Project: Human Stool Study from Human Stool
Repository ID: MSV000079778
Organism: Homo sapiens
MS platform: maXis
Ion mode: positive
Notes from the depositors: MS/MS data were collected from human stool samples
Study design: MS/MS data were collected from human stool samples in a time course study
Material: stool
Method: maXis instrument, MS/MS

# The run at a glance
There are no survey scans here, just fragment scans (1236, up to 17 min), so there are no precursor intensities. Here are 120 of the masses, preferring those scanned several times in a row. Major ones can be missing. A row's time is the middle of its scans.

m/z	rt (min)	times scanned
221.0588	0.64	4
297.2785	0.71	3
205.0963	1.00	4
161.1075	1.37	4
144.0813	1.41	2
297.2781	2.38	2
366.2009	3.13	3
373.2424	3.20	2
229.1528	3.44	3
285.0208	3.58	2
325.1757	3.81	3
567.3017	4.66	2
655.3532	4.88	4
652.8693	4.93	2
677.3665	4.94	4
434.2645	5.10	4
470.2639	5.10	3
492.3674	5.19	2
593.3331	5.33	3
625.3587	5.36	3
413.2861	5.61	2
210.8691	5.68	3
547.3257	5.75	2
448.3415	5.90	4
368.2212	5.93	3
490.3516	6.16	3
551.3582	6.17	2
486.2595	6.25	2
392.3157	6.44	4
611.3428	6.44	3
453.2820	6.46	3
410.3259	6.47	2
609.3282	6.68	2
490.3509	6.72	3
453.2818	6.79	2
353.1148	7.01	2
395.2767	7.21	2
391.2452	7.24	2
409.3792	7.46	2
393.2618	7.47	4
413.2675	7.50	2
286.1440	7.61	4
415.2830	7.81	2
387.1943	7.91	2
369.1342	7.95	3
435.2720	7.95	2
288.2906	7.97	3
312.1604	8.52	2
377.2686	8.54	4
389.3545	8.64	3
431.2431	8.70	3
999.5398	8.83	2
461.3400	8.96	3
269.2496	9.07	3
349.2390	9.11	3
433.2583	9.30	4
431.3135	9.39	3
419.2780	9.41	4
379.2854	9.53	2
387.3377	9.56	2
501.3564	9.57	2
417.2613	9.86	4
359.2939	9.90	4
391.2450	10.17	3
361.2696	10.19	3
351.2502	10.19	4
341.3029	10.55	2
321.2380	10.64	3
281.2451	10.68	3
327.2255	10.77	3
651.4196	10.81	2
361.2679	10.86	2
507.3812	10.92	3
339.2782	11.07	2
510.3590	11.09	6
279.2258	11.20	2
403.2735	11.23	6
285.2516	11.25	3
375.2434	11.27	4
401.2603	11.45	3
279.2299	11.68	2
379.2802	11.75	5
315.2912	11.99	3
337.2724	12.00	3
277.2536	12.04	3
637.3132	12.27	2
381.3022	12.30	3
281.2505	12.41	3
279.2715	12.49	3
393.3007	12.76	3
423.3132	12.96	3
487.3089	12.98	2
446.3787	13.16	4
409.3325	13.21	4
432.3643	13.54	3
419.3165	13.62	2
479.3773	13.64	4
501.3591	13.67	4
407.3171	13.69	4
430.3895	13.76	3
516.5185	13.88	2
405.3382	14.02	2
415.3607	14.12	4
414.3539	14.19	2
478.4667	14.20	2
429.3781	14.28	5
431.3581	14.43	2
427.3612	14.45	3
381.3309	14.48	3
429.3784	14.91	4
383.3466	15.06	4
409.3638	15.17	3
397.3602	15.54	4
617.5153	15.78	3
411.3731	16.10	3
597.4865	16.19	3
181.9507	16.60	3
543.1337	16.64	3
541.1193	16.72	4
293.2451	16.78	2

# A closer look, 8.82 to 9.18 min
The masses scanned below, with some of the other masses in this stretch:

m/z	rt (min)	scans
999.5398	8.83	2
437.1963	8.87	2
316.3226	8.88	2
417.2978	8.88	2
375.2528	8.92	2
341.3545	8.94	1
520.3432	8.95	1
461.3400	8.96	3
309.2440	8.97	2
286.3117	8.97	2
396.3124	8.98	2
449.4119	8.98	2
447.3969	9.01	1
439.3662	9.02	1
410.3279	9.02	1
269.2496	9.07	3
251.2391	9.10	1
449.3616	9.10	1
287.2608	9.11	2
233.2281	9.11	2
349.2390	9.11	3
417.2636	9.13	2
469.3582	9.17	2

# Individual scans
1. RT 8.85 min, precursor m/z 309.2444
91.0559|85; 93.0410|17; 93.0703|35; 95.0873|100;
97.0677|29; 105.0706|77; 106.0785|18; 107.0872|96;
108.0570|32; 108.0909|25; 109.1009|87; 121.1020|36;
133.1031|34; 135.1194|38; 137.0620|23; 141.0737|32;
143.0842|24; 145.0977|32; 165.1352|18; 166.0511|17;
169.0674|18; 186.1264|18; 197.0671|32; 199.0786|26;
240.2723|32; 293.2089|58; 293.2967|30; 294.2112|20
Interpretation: Fragments: 109.1009 C8H13+, 107.0872 C8H11+, 95.0873 C7H11+. Tentative composition C19H33O3+.

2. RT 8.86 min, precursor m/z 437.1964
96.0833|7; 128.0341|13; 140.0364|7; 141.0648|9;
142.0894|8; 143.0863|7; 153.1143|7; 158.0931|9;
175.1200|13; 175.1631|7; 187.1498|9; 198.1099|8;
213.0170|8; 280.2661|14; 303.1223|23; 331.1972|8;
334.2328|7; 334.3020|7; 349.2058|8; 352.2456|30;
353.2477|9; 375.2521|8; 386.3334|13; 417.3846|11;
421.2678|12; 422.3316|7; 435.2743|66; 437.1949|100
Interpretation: Tentative composition C24H30NaO6+. This ion alone may not settle the call. Much of the strong signal is not assigned to this ion.

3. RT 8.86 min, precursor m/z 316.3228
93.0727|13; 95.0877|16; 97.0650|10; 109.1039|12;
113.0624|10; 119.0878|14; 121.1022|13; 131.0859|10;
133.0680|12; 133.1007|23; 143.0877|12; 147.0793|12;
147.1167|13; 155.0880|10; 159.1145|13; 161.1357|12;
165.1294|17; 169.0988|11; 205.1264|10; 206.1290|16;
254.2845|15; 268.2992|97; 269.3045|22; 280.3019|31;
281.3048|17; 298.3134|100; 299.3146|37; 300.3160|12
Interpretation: Neutral losses: H2O to 298.3134, 2 H2O to 280.3019. Fragment formulas: 298.3134 C19H40NO+, 280.3019 C19H38N+, 268.2992 C18H38N+, 95.0877 C7H11+. Ion formula C19H42NO2+; adduct and structure open.

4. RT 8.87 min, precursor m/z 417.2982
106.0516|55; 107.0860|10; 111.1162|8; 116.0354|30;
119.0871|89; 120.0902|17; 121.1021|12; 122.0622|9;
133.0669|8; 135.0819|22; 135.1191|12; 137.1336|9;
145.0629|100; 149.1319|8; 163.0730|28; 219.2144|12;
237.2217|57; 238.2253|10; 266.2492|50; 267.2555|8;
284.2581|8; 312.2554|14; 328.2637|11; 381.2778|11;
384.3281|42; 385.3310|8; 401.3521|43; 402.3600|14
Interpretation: Neutral losses: 2 H2O to 381.2778. Fragments with one fitting formula: 137.1336 C10H17+, 135.1191 C10H15+, 111.1162 C8H15+. Formula candidates: C21H41N2O6+, score 0.46. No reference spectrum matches.

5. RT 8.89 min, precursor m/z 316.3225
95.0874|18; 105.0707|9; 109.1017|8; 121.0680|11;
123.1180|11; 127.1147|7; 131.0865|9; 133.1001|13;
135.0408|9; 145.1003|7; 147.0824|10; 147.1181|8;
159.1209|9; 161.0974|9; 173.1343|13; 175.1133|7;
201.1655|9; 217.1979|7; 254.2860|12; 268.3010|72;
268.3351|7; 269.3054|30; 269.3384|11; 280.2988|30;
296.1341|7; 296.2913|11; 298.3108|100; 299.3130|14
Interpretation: Assigned ions: 298.3108 C19H40NO+, 280.2988 C19H38N+, 268.3010 C18H38N+, 95.0874 C7H11+. Ion formula C19H42NO2+; adduct and structure open.

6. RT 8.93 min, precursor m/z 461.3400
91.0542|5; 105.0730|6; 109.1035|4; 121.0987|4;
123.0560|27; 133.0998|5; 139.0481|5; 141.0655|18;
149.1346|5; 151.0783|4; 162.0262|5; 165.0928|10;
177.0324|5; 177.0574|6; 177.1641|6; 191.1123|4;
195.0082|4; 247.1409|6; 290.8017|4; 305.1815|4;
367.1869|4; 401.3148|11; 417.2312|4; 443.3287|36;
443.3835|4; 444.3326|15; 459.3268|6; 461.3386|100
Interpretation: Neutral losses: H2O to 443.3287. Fragments with one fitting formula: 149.1346 C11H17+, 109.1035 C8H13+. No formula scored well. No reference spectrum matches.

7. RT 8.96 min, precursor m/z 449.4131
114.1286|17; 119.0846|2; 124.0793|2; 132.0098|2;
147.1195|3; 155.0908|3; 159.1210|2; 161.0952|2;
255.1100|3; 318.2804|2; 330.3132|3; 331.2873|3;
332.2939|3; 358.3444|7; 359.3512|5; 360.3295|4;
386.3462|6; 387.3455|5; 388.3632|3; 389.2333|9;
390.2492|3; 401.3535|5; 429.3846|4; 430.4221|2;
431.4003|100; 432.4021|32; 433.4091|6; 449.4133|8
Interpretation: Neutral losses: H2O to 431.4003. Fragments with one fitting formula: 114.1286 C7H16N+. No formula scored well. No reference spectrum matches.

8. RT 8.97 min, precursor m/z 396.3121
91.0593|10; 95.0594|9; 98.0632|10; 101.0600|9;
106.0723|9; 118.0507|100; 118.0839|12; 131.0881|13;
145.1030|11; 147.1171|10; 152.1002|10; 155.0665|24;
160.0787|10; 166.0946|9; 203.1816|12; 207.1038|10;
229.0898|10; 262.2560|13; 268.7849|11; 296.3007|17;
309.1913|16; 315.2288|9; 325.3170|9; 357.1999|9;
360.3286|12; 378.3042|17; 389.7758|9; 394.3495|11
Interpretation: Neutral losses: H2O to 378.3042. Fragment formulas: 378.3042 C23H40NO3+, 262.2560 C18H32N+, 203.1816 C15H23+, 147.1171 C11H15+, 145.1030 C11H13+, 118.0507 C4H8NO3+. Tentative composition C23H42NO4+.

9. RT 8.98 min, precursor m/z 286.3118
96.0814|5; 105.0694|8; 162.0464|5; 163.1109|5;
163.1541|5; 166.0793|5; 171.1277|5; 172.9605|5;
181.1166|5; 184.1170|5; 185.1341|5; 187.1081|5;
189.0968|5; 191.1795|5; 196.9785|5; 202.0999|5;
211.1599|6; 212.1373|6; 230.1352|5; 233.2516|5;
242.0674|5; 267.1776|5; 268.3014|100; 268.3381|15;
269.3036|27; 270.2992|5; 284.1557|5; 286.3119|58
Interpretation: Neutral losses: H2O to 268.3014. Tentatively the lipid SPB 18:0;O (C18H39NO, [M+H]+).

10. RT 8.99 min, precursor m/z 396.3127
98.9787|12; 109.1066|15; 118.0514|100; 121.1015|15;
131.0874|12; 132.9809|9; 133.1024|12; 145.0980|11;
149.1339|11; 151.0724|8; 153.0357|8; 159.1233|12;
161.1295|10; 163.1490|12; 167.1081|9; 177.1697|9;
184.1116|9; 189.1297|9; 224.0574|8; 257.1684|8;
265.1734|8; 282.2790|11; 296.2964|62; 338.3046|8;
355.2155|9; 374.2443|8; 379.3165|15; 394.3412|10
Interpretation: Tentative composition C23H42NO4+.

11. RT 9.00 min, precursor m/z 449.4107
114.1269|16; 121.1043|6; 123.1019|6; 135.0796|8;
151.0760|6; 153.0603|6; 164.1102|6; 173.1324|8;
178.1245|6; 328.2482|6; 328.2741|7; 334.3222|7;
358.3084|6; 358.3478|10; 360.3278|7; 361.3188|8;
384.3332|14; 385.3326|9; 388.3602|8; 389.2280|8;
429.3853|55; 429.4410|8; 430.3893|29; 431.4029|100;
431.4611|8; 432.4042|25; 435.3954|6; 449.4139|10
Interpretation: Tentative composition C28H53N2O2+.

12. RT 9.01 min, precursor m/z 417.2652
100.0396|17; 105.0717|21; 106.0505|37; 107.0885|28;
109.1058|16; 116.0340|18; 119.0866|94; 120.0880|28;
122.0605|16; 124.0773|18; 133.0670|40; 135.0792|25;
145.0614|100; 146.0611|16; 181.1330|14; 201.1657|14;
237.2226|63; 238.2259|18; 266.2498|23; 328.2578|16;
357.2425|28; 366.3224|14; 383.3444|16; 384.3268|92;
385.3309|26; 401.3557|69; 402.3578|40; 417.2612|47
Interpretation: Neutral losses: C2H4O2 to 357.2425. Fragments with one fitting formula: 116.0340 C4H6NO3+. No formula scored well. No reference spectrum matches.

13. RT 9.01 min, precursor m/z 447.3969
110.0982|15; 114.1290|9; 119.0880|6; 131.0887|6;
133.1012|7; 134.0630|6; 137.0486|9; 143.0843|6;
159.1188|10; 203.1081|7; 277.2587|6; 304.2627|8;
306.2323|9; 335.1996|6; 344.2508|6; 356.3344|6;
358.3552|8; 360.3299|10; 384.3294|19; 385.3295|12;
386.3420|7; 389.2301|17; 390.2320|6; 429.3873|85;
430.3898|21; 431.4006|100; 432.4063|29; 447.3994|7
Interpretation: Best formula C28H50N2O2 as [M+H]+; not identified further.

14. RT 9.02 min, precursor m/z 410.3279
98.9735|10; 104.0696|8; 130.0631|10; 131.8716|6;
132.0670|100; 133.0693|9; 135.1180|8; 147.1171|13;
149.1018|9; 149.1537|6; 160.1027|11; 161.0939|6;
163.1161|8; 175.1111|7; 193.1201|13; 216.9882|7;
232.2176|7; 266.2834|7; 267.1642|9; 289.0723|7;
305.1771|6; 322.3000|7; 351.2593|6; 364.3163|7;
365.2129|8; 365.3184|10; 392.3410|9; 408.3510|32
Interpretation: Assigned ions: 266.2834 C18H36N+, 175.1111 C12H15O+, 147.1171 C11H15+, 135.1180 C10H15+, 132.0670 C5H10NO3+, 104.0696 C4H10NO2+. Tentative composition C24H44NO4+.

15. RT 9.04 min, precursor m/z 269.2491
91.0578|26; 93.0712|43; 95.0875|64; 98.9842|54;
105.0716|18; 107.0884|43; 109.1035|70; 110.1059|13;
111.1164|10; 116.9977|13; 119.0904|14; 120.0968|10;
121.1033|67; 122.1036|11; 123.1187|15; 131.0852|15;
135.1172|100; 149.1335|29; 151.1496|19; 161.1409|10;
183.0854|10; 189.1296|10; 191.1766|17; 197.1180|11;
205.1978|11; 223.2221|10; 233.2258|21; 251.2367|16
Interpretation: Fragment formulas: 135.1172 C10H15+, 121.1033 C9H13+. Ion formula C17H33O2+; adduct and structure open.

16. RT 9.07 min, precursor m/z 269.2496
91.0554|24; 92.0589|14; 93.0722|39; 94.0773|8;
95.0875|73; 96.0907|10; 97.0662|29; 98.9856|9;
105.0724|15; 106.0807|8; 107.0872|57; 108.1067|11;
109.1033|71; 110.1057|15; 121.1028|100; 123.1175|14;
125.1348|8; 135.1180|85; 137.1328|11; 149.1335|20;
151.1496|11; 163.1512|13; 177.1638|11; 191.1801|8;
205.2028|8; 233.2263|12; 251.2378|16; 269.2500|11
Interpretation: Assigned ions: 135.1180 C10H15+, 121.1028 C9H13+. Ion formula C17H33O2+; adduct and structure open.

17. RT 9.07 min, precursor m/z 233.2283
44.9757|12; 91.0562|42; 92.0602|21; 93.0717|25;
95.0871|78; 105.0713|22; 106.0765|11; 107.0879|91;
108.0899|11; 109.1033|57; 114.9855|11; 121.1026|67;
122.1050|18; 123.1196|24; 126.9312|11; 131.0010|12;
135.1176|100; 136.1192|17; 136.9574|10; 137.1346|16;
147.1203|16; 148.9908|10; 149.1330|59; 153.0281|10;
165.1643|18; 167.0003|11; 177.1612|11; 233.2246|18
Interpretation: Neutral losses: C5H8 to 165.1643. Fragments: 135.1176 C10H15+, 95.0871 C7H11+. Tentative composition C17H29+.

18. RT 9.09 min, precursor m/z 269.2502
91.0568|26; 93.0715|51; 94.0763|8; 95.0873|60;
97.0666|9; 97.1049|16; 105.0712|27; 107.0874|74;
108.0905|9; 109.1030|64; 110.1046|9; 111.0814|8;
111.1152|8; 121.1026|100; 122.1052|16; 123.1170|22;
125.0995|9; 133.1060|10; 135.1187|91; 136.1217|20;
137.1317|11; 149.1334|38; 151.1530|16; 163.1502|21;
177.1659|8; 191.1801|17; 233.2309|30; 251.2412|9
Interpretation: Ion formula C17H33O2+; adduct and structure open.

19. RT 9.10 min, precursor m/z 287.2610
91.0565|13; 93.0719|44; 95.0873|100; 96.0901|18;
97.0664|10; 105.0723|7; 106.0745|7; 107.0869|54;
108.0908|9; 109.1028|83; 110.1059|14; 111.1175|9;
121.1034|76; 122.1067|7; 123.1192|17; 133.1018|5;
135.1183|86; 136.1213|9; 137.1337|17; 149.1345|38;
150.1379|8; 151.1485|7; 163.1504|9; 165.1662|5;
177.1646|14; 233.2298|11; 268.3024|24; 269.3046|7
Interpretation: Neutral losses: 3 H2O to 233.2298. Tentative composition C17H35O3+. This scan alone may not settle the call.

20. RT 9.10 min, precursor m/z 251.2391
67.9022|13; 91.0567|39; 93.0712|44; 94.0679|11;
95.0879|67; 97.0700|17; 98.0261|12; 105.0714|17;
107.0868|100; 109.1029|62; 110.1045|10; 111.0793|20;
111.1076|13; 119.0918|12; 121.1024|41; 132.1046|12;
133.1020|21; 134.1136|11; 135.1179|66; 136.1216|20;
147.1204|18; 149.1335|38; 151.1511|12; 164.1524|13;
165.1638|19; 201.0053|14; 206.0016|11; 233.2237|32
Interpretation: Fragments: 149.1335 C11H17+, 135.1179 C10H15+, 121.1024 C9H13+, 109.1029 C8H13+, 107.0868 C8H11+, 93.0712 C7H9+. Tentative composition C17H31O+.
Ranked candidates for C17H30O [M+H]+: 0.21 3-methylcyclohexadec-5-en-1-one, CC1CC=CCCCCCCCCCCC(=O)C1 | 0.14 10-ethoxy-1,5,10-trimethylcyclododeca-1,3-diene, CCOC1(C)CCCCC(C)C=CC=C(C)CC1 | 0.03 CC1=C2C(C)C(C(C)C)CCC2(C)C(O)CC1C | 0.62 other

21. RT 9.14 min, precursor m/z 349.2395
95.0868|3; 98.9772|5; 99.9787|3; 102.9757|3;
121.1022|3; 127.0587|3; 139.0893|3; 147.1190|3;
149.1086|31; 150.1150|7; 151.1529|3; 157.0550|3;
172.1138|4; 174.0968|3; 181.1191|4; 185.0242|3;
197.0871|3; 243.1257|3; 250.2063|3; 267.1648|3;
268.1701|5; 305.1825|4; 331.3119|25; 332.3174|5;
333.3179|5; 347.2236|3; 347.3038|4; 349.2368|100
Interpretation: Fragments with one fitting formula: 121.1022 C9H13+, 95.0868 C7H11+. No formula scored well. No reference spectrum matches.

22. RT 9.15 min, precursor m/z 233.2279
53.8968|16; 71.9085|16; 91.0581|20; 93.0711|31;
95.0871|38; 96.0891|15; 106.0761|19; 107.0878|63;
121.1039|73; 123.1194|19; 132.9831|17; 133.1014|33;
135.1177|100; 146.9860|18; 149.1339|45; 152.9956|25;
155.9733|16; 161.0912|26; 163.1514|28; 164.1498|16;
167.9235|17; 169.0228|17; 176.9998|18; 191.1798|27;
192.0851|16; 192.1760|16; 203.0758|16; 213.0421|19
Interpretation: Neutral losses: C3H6 to 191.1798. Tentative composition C17H29+. This scan alone may not settle the call. Much of the strong signal is not assigned to this ion.

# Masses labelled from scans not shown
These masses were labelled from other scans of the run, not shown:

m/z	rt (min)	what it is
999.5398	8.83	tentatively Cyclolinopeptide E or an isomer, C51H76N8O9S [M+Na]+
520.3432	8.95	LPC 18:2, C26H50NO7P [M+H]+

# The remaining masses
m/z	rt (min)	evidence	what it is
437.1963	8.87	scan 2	tentatively C24H30NaO6+ (the spectrum may be mixed)
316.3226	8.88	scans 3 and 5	probably C19H42NO2+
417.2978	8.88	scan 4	not assigned
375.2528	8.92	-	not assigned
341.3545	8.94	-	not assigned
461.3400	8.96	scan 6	not assigned
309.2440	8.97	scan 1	tentatively C19H33O3+
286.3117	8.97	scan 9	tentatively SPB 18:0;O, C18H39NO [M+H]+
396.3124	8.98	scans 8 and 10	tentatively C23H42NO4+
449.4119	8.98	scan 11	tentatively C28H53N2O2+
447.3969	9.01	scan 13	probably C28H50N2O2 [M+H]+
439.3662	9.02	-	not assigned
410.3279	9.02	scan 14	tentatively C24H44NO4+
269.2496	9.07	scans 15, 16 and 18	C17H33O2+
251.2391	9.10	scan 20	tentatively C17H31O+
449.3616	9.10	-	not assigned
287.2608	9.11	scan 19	tentatively C17H35O3+
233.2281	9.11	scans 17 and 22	tentatively C17H29+
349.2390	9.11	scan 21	not assigned
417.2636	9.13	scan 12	not assigned
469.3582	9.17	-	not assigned